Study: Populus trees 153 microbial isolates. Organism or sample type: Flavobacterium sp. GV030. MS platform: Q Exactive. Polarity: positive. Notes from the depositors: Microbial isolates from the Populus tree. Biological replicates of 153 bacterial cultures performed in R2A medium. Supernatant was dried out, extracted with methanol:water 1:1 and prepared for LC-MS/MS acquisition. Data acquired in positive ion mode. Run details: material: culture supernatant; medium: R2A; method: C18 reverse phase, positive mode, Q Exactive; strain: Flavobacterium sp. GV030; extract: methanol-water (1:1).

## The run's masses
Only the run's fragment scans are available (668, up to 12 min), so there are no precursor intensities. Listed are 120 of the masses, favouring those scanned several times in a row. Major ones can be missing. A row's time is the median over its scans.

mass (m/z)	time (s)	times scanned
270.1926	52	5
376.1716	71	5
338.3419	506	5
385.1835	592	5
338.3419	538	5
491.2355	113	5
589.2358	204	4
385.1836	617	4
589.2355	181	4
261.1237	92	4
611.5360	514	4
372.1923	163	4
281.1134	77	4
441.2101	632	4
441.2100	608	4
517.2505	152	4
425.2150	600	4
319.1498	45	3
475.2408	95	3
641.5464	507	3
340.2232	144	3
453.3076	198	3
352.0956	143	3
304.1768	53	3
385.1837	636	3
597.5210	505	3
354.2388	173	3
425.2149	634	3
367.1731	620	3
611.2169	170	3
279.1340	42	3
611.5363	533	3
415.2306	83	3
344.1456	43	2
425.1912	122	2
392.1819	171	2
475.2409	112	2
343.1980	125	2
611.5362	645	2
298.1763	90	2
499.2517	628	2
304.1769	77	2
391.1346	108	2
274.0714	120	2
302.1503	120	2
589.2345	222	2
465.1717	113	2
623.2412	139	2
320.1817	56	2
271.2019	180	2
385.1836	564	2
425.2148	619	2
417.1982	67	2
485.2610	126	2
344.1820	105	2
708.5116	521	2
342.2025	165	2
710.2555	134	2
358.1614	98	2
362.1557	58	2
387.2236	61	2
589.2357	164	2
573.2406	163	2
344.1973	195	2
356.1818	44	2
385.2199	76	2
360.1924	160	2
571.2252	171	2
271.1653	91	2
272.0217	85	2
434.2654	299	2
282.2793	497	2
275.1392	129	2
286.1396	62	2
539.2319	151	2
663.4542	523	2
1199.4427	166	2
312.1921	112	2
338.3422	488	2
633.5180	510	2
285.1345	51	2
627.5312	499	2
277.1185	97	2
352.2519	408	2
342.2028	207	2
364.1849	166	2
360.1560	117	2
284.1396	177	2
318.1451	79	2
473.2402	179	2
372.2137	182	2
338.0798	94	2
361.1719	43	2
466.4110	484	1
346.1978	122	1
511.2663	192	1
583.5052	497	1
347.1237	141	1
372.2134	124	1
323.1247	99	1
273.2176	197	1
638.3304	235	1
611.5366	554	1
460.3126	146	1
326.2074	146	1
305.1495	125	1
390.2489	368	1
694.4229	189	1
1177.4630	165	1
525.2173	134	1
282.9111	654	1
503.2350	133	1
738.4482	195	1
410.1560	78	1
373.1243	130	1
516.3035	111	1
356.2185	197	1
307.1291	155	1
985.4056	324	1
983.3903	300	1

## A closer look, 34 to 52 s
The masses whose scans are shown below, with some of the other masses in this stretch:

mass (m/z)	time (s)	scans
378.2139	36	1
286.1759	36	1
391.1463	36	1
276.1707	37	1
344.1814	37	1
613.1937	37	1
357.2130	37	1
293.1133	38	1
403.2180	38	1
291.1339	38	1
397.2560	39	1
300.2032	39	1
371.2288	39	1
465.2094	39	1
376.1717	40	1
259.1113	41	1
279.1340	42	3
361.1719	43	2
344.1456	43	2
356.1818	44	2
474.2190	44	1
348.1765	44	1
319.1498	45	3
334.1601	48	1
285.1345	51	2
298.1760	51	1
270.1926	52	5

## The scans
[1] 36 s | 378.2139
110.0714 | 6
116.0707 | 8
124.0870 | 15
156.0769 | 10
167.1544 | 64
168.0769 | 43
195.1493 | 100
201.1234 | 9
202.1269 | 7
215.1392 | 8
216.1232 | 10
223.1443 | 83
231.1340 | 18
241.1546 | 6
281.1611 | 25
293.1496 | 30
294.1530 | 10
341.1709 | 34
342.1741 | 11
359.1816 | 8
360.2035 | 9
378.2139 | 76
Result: Composition C18H28N5O4+; not identified further. (p = 0.91)

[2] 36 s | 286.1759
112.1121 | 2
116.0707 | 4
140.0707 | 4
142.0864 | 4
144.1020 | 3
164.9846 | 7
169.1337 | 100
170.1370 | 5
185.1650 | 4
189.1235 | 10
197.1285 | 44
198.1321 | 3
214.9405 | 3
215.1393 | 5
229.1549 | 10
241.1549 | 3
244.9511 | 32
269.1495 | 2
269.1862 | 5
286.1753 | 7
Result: Likely formula C13H23N3O4 ([M+H]+, ion C13H24N3O4+). (p = 1.00)

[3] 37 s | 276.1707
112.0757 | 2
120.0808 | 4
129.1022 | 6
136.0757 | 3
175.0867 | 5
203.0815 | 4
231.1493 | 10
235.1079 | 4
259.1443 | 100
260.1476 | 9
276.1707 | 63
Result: Assigned product ions: 259.1443 C15H19N2O2+, 231.1493 C14H19N2O+, 175.0867 C10H11N2O+, 129.1022 C6H13N2O+. Likely formula C15H21N3O2 ([M+H]+, ion C15H22N3O2+). (p = 0.72). Class: Carboxylic acids and derivatives.
Ranked candidates for C15H21N3O2 [M+H]+:
  3-(4-aminobutyl)-6-benzylpiperazine-2,5-dione, NCCCCC1NC(=O)C(Cc2ccccc2)NC1=O 39%
  other 61%

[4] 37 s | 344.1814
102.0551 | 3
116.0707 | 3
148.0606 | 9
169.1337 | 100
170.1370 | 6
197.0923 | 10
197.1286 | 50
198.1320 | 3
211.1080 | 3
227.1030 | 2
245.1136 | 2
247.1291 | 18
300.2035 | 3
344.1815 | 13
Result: [M+H]+ of C15H25N3O6; a weak lead is Pro-Val-Glu, CC(C)C(NC(=O)C1CCCN1)C(=O)NC(CCC(=O)O)C(=O)O or something close to it. (p = 0.51)

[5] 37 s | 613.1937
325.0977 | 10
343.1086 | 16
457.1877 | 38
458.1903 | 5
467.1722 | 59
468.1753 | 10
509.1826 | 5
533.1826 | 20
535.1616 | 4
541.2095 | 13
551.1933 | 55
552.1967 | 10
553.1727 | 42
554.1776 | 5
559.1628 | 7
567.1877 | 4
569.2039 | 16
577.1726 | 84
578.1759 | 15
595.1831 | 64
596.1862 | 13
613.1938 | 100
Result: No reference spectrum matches. Tentative formulas, best first: C29H30FN4O10+ 0.50; C27H32F3N4O7S+ 0.50. Mass differences fit H2O to 595.1831, 2 H2O to 577.1726, CO2 to 569.2039, C2H4O2 to 553.1727.

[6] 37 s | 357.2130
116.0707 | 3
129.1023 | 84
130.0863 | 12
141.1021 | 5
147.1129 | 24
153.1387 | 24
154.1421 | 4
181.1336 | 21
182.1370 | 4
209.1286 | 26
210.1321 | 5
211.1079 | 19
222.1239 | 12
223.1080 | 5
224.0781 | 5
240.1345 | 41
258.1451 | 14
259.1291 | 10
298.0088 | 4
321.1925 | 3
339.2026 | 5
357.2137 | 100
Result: Likely formula C16H28N4O5 ([M+H]+, ion C16H29N4O5+). (p = 0.71)

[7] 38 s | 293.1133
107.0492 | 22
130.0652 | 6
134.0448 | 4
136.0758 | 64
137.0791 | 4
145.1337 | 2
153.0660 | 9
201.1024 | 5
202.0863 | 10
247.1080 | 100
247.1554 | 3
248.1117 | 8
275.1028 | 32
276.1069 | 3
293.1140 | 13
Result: Likely formula C14H16N2O5 ([M+H]+, ion C14H17N2O5+). (p = 0.99). Class: Carboxylic acids and derivatives.
Ranked candidates for C14H16N2O5 [M+H]+:
  O=C(O)CCC1NC(=O)C(Cc2ccc(O)cc2)NC1=O (in silico) 17%
  other 83%

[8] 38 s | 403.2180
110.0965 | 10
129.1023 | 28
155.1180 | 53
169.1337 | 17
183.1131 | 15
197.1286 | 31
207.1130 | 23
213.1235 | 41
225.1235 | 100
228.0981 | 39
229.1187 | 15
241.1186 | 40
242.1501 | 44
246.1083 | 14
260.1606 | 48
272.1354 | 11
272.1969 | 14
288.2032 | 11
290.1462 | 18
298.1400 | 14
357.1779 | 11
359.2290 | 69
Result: Likely formula C17H30N4O7 ([M+H]+, ion C17H31N4O7+). This scan alone may not settle the call. (p = 0.75)

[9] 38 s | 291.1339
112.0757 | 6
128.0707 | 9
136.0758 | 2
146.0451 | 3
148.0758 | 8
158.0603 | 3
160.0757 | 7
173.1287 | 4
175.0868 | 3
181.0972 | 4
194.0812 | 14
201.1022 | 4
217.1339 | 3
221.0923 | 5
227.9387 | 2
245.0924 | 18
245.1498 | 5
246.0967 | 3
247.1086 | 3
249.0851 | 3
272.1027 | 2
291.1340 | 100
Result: Assigned product ions: 245.0924 C13H13N2O3+, 194.0812 C10H12NO3+, 128.0707 C6H10NO2+. Likely formula C15H18N2O4 ([M+H]+, ion C15H19N2O4+). (p = 0.78).
Ranked candidates for C15H18N2O4 [M+H]+:
  2-(butanoylamino)-3-(5-hydroxy-1H-indol-3-yl)propanoic acid, CCCC(=O)NC(Cc1c[nH]c2ccc(O)cc12)C(=O)O 43%
  other 57%

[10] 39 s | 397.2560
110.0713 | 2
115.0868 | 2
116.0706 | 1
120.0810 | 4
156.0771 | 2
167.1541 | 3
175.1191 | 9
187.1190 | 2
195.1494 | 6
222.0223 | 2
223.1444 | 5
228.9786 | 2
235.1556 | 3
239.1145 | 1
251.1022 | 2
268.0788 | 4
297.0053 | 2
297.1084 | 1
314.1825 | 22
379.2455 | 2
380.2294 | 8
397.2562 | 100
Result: Likely formula C18H32N6O4 ([M+H]+, ion C18H33N6O4+). (p = 0.71)

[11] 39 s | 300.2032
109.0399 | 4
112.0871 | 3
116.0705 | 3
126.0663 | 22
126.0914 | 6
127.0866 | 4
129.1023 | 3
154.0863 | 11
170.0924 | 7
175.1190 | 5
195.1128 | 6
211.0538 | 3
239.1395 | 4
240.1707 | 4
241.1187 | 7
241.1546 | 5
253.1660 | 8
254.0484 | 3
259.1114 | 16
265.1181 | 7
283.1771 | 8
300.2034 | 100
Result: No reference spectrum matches. No formula scored well. Mass differences fit NH3 to 283.1771. Fragments with one fitting formula: 170.0924 C7H12N3O2+, 127.0866 C6H11N2O+, 126.0914 C7H12NO+, 126.0663 C5H8N3O+, 109.0399 C5H5N2O+.

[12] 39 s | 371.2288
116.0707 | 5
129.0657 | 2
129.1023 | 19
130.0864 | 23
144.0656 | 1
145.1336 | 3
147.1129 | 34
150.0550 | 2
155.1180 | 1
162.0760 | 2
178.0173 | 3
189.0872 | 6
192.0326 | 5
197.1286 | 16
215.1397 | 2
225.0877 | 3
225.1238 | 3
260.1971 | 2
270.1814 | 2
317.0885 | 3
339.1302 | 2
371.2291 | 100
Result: Likely formula C17H30N4O5 ([M+H]+, ion C17H31N4O5+). (p = 0.93).
Ranked candidates for C17H30N4O5 [M+H]+:
  Pyroglutamylisoleucyllysine, CCC(C)C(NC(=O)C1CCC(=O)N1)C(=O)NC(CCCCN)C(=O)O 24%
  PyroGlu-Leu-Lys, CC(C)CC(NC(=O)C1CCC(=O)N1)C(=O)NC(CCCCN)C(=O)O 18%
  other 58%

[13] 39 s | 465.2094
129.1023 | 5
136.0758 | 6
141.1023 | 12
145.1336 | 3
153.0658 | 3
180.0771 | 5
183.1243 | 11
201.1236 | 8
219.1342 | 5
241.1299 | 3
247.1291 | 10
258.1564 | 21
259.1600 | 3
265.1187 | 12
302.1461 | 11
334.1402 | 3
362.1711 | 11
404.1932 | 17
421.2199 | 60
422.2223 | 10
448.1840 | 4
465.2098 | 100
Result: Likely formula C20H28N6O7 ([M+H]+, ion C20H29N6O7+). (p = 0.90)

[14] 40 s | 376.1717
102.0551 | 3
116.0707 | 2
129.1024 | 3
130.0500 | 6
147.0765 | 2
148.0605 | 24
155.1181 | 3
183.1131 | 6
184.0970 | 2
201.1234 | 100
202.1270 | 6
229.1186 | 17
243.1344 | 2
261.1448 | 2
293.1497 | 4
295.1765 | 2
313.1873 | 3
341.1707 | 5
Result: Likely formula C15H25N3O8 ([M+H]+, ion C15H26N3O8+). (p = 0.94).
Ranked candidates for C15H25N3O8 [M+H]+:
  Asp-Ile-Glu, CCC(C)C(NC(=O)C(N)CC(=O)O)C(=O)NC(CCC(=O)O)C(=O)O 11%
  Asp-Leu-Glu, CC(C)CC(NC(=O)C(N)CC(=O)O)C(=O)NC(CCC(=O)O)C(=O)O 9%
  CC(C)CC(NC(=O)CC(N)C(=O)O)C(=O)NC(CCC(=O)O)C(=O)O (in silico) 4%
  other 76%

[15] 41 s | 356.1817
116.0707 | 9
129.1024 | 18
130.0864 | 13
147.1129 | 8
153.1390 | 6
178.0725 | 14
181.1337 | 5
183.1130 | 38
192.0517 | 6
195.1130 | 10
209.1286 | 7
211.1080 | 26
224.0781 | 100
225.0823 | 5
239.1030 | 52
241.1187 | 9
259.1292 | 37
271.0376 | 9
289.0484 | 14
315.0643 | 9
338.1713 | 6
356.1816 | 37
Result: Likely formula C16H25N3O6 ([M+H]+, ion C16H26N3O6+). (p = 0.98)

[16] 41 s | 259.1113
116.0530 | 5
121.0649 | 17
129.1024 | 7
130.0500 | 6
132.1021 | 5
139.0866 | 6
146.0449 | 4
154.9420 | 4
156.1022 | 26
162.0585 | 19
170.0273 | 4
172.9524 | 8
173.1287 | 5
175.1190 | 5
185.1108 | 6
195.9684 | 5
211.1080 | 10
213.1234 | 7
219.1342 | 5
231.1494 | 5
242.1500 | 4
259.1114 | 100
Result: Ion formula probably C11H19N2O3S+. This spectrum alone may not be enough to confirm it. (p = 0.67).
Ranked candidates for C11H18N2O3S [M+H]+:
  COC(=O)CCCCC1SCC2NC(=O)NC21 39%
  other 61%

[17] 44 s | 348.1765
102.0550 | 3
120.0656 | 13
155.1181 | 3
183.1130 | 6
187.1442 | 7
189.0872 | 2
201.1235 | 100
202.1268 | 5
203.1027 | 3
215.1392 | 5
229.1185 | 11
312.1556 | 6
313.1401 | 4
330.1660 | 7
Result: Peaks explained: 229.1185 C10H17N2O4+, 201.1235 C9H17N2O3+, 120.0656 C4H10NO3+. Likely formula C14H25N3O7 ([M+H]+, ion C14H26N3O7+). (p = 1.00) Class: Polypeptides.

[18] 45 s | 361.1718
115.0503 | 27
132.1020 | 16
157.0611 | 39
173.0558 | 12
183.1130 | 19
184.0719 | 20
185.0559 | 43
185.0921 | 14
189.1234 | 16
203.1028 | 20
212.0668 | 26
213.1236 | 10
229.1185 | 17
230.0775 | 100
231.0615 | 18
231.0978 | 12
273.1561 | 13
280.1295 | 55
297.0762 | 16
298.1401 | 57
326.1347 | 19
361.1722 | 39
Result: Likely formula C14H24N4O7 ([M+H]+, ion C14H25N4O7+). (p = 0.98)

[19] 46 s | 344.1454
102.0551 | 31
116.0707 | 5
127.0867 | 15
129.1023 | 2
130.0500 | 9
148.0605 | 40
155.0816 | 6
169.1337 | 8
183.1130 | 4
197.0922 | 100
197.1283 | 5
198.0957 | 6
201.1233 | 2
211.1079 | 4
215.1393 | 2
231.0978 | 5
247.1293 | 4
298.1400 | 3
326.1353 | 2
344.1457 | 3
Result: Comes out with scan 18, and together they fit one molecule, C14H24N4O7, as [M+H]+ there and [M+H-NH3]+ here. That would make the ion C14H22N3O7+.

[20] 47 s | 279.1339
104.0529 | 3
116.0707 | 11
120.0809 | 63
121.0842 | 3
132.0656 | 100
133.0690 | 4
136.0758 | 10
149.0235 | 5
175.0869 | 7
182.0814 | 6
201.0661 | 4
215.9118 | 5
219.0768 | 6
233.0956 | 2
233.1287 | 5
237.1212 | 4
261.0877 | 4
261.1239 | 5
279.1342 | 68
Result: Assigned ions: 182.0814 C9H12NO3+, 175.0869 C10H11N2O+, 136.0758 C8H10NO+, 132.0656 C5H10NO3+, 120.0809 C8H10N+, 116.0707 C5H10NO2+. Likely formula C14H18N2O4 ([M+H]+, ion C14H19N2O4+). (p = 0.96). Class: Carboxylic acids and derivatives.
Ranked candidates for C14H18N2O4 [M+H]+:
  tyrosyl-proline, NC(Cc1ccc(O)cc1)C(=O)N1CCCC1C(=O)O 13%
  NC(Cc1ccccc1)C(=O)N1CC(O)CC1C(=O)O 11%
  other 76%

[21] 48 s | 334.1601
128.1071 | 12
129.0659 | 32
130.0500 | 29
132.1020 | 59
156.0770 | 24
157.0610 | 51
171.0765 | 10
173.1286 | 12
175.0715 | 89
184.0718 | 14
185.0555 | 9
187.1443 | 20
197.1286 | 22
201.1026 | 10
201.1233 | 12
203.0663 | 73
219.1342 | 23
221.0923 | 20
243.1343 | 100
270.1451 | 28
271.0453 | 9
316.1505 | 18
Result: Likely formula C13H23N3O7 ([M+H]+, ion C13H24N3O7+). (p = 0.99)

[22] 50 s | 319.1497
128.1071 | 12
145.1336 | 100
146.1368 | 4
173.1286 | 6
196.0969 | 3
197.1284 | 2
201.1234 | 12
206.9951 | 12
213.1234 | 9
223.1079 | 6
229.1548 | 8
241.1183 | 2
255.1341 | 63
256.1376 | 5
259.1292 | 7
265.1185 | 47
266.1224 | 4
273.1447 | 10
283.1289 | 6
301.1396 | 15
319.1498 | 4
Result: Likely formula C13H22N2O7 ([M+H]+, ion C13H23N2O7+). (p = 0.99)

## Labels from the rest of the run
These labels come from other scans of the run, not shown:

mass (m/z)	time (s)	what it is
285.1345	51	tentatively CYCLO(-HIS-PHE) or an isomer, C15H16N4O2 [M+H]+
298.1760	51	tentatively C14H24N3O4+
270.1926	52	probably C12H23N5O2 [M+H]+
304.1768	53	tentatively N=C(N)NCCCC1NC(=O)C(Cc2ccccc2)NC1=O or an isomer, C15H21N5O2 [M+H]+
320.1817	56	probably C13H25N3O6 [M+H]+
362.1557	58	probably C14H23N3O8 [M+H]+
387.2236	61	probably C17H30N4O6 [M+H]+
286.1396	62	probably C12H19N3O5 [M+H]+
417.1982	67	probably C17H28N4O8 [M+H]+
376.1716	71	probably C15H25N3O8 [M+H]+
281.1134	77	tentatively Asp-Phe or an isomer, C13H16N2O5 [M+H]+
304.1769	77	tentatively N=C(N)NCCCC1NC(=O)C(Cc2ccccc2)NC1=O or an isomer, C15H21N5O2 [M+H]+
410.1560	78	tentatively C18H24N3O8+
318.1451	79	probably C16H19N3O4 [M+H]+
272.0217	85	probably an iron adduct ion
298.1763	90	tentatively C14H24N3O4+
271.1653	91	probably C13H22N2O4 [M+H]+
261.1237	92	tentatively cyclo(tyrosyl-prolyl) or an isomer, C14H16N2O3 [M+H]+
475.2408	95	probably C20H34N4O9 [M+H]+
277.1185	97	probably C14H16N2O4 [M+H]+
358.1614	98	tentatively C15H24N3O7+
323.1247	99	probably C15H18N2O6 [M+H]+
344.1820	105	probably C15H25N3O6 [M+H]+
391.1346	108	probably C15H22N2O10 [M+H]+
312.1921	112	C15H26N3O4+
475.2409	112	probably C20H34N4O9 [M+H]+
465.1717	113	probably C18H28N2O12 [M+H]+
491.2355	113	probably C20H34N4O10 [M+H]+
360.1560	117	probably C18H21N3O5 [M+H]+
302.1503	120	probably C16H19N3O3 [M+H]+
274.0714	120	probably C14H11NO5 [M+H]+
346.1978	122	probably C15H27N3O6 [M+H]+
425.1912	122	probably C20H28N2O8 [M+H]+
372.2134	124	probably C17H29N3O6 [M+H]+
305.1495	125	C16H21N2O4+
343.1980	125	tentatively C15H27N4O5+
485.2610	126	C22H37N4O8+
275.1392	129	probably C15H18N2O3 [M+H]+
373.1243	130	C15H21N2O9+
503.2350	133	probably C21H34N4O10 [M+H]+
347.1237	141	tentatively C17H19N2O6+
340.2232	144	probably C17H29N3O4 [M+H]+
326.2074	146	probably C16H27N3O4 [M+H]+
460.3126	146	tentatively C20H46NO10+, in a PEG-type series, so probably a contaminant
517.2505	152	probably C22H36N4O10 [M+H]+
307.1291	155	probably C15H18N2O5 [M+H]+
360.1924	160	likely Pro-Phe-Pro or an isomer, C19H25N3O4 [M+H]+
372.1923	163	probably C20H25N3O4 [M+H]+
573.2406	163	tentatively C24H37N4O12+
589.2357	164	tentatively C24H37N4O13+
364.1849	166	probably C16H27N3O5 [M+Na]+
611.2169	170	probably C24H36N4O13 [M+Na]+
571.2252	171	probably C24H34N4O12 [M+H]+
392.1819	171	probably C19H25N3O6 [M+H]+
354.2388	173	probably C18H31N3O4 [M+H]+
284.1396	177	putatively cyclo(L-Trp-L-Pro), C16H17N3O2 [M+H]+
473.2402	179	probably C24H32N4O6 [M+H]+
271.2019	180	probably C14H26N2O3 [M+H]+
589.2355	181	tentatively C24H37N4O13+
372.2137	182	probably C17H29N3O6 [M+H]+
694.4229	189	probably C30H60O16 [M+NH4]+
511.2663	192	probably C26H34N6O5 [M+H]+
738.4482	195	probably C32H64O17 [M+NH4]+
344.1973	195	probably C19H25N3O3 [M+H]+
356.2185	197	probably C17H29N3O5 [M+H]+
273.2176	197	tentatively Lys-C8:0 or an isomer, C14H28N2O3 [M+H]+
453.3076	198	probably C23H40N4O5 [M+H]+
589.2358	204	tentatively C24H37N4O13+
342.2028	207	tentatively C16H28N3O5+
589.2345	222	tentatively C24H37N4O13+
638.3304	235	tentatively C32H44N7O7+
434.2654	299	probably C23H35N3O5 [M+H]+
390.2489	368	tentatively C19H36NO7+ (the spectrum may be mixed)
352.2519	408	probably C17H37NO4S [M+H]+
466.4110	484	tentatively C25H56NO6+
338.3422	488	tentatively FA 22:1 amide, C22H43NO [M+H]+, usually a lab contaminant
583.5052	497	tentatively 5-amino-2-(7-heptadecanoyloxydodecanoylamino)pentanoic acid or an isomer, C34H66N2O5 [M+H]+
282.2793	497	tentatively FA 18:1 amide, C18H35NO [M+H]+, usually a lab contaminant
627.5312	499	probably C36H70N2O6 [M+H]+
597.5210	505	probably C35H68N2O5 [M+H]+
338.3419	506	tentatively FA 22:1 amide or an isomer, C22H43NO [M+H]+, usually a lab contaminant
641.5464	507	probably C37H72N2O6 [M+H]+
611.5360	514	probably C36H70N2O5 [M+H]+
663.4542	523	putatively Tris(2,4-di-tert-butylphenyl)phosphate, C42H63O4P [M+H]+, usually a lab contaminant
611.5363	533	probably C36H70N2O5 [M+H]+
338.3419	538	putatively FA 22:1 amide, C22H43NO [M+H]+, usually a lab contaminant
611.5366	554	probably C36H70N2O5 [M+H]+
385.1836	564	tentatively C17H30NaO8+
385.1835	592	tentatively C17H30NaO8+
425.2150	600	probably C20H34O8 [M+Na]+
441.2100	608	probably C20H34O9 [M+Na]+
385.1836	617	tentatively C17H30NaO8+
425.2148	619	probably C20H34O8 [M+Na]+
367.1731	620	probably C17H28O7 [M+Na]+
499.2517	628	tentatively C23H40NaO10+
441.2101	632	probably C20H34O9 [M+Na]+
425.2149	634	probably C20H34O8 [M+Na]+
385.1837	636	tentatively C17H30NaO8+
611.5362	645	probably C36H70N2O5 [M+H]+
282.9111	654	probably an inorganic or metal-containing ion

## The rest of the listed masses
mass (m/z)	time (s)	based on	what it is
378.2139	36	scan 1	C18H28N5O4+
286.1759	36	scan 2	probably C13H23N3O4 [M+H]+
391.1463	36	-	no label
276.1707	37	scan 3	probably C15H21N3O2 [M+H]+
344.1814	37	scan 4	tentatively Pro-Val-Glu or an isomer, C15H25N3O6 [M+H]+
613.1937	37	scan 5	no label
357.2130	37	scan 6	probably C16H28N4O5 [M+H]+
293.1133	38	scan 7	probably C14H16N2O5 [M+H]+
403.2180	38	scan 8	probably C17H30N4O7 [M+H]+
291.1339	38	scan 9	probably C15H18N2O4 [M+H]+
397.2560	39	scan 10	probably C18H32N6O4 [M+H]+
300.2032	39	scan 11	no label
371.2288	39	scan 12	probably C17H30N4O5 [M+H]+
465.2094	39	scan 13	probably C20H28N6O7 [M+H]+
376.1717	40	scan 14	probably C15H25N3O8 [M+H]+
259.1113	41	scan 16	tentatively C11H19N2O3S+
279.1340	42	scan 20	probably C14H18N2O4 [M+H]+
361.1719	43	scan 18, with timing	probably [M+NH4]+ of the molecule that gives 344.1456 (C14H21N3O7)
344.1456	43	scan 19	probably C14H21N3O7 [M+H]+
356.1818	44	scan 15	probably C16H25N3O6 [M+H]+
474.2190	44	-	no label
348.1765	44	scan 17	probably C14H25N3O7 [M+H]+
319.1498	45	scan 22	probably C13H22N2O7 [M+H]+
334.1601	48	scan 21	probably C13H23N3O7 [M+H]+
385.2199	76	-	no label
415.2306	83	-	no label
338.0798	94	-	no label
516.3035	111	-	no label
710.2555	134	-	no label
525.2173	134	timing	probably [M+Na]+ of the molecule that gives 503.2350 (C21H34N4O10)
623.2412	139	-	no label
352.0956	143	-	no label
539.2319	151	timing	probably [M+Na]+ of the molecule that gives 517.2505 (C22H36N4O10)
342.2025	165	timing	probably [M+H]+ of the molecule that gives 364.1849 (C16H27N3O5)
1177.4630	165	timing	probably [2M+H]+ of the molecule that gives 611.2169 (C24H36N4O13)
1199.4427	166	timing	probably [2M+Na]+ of the molecule that gives 611.2169 (C24H36N4O13)
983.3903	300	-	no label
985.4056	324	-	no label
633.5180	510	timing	probably [M+Na]+ of the molecule that gives 611.5360 (C36H70N2O5)
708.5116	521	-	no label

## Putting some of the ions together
- At 43 s, 2 masses probably come from one molecule, C14H21N3O7: 344.1456 [M+H]+ and 361.1719 [M+NH4]+.
- At 133 s, 2 masses probably come from one molecule, C21H34N4O10: 503.2350 [M+H]+ and 525.2173 [M+Na]+.
- At 152 s, 2 masses probably come from one molecule, C22H36N4O10: 517.2505 [M+H]+ and 539.2319 [M+Na]+.
- At 166 s, 2 masses probably come from one molecule, C16H27N3O5: 364.1849 [M+Na]+ and 342.2025 [M+H]+.
- At 170 s, 3 masses probably come from one molecule, C24H36N4O13: 611.2169 [M+Na]+, 1177.4630 [2M+H]+ and 1199.4427 [2M+Na]+.
- At 514 s, 2 masses probably come from one molecule, C36H70N2O5: 611.5360 [M+H]+ and 633.5180 [M+Na]+.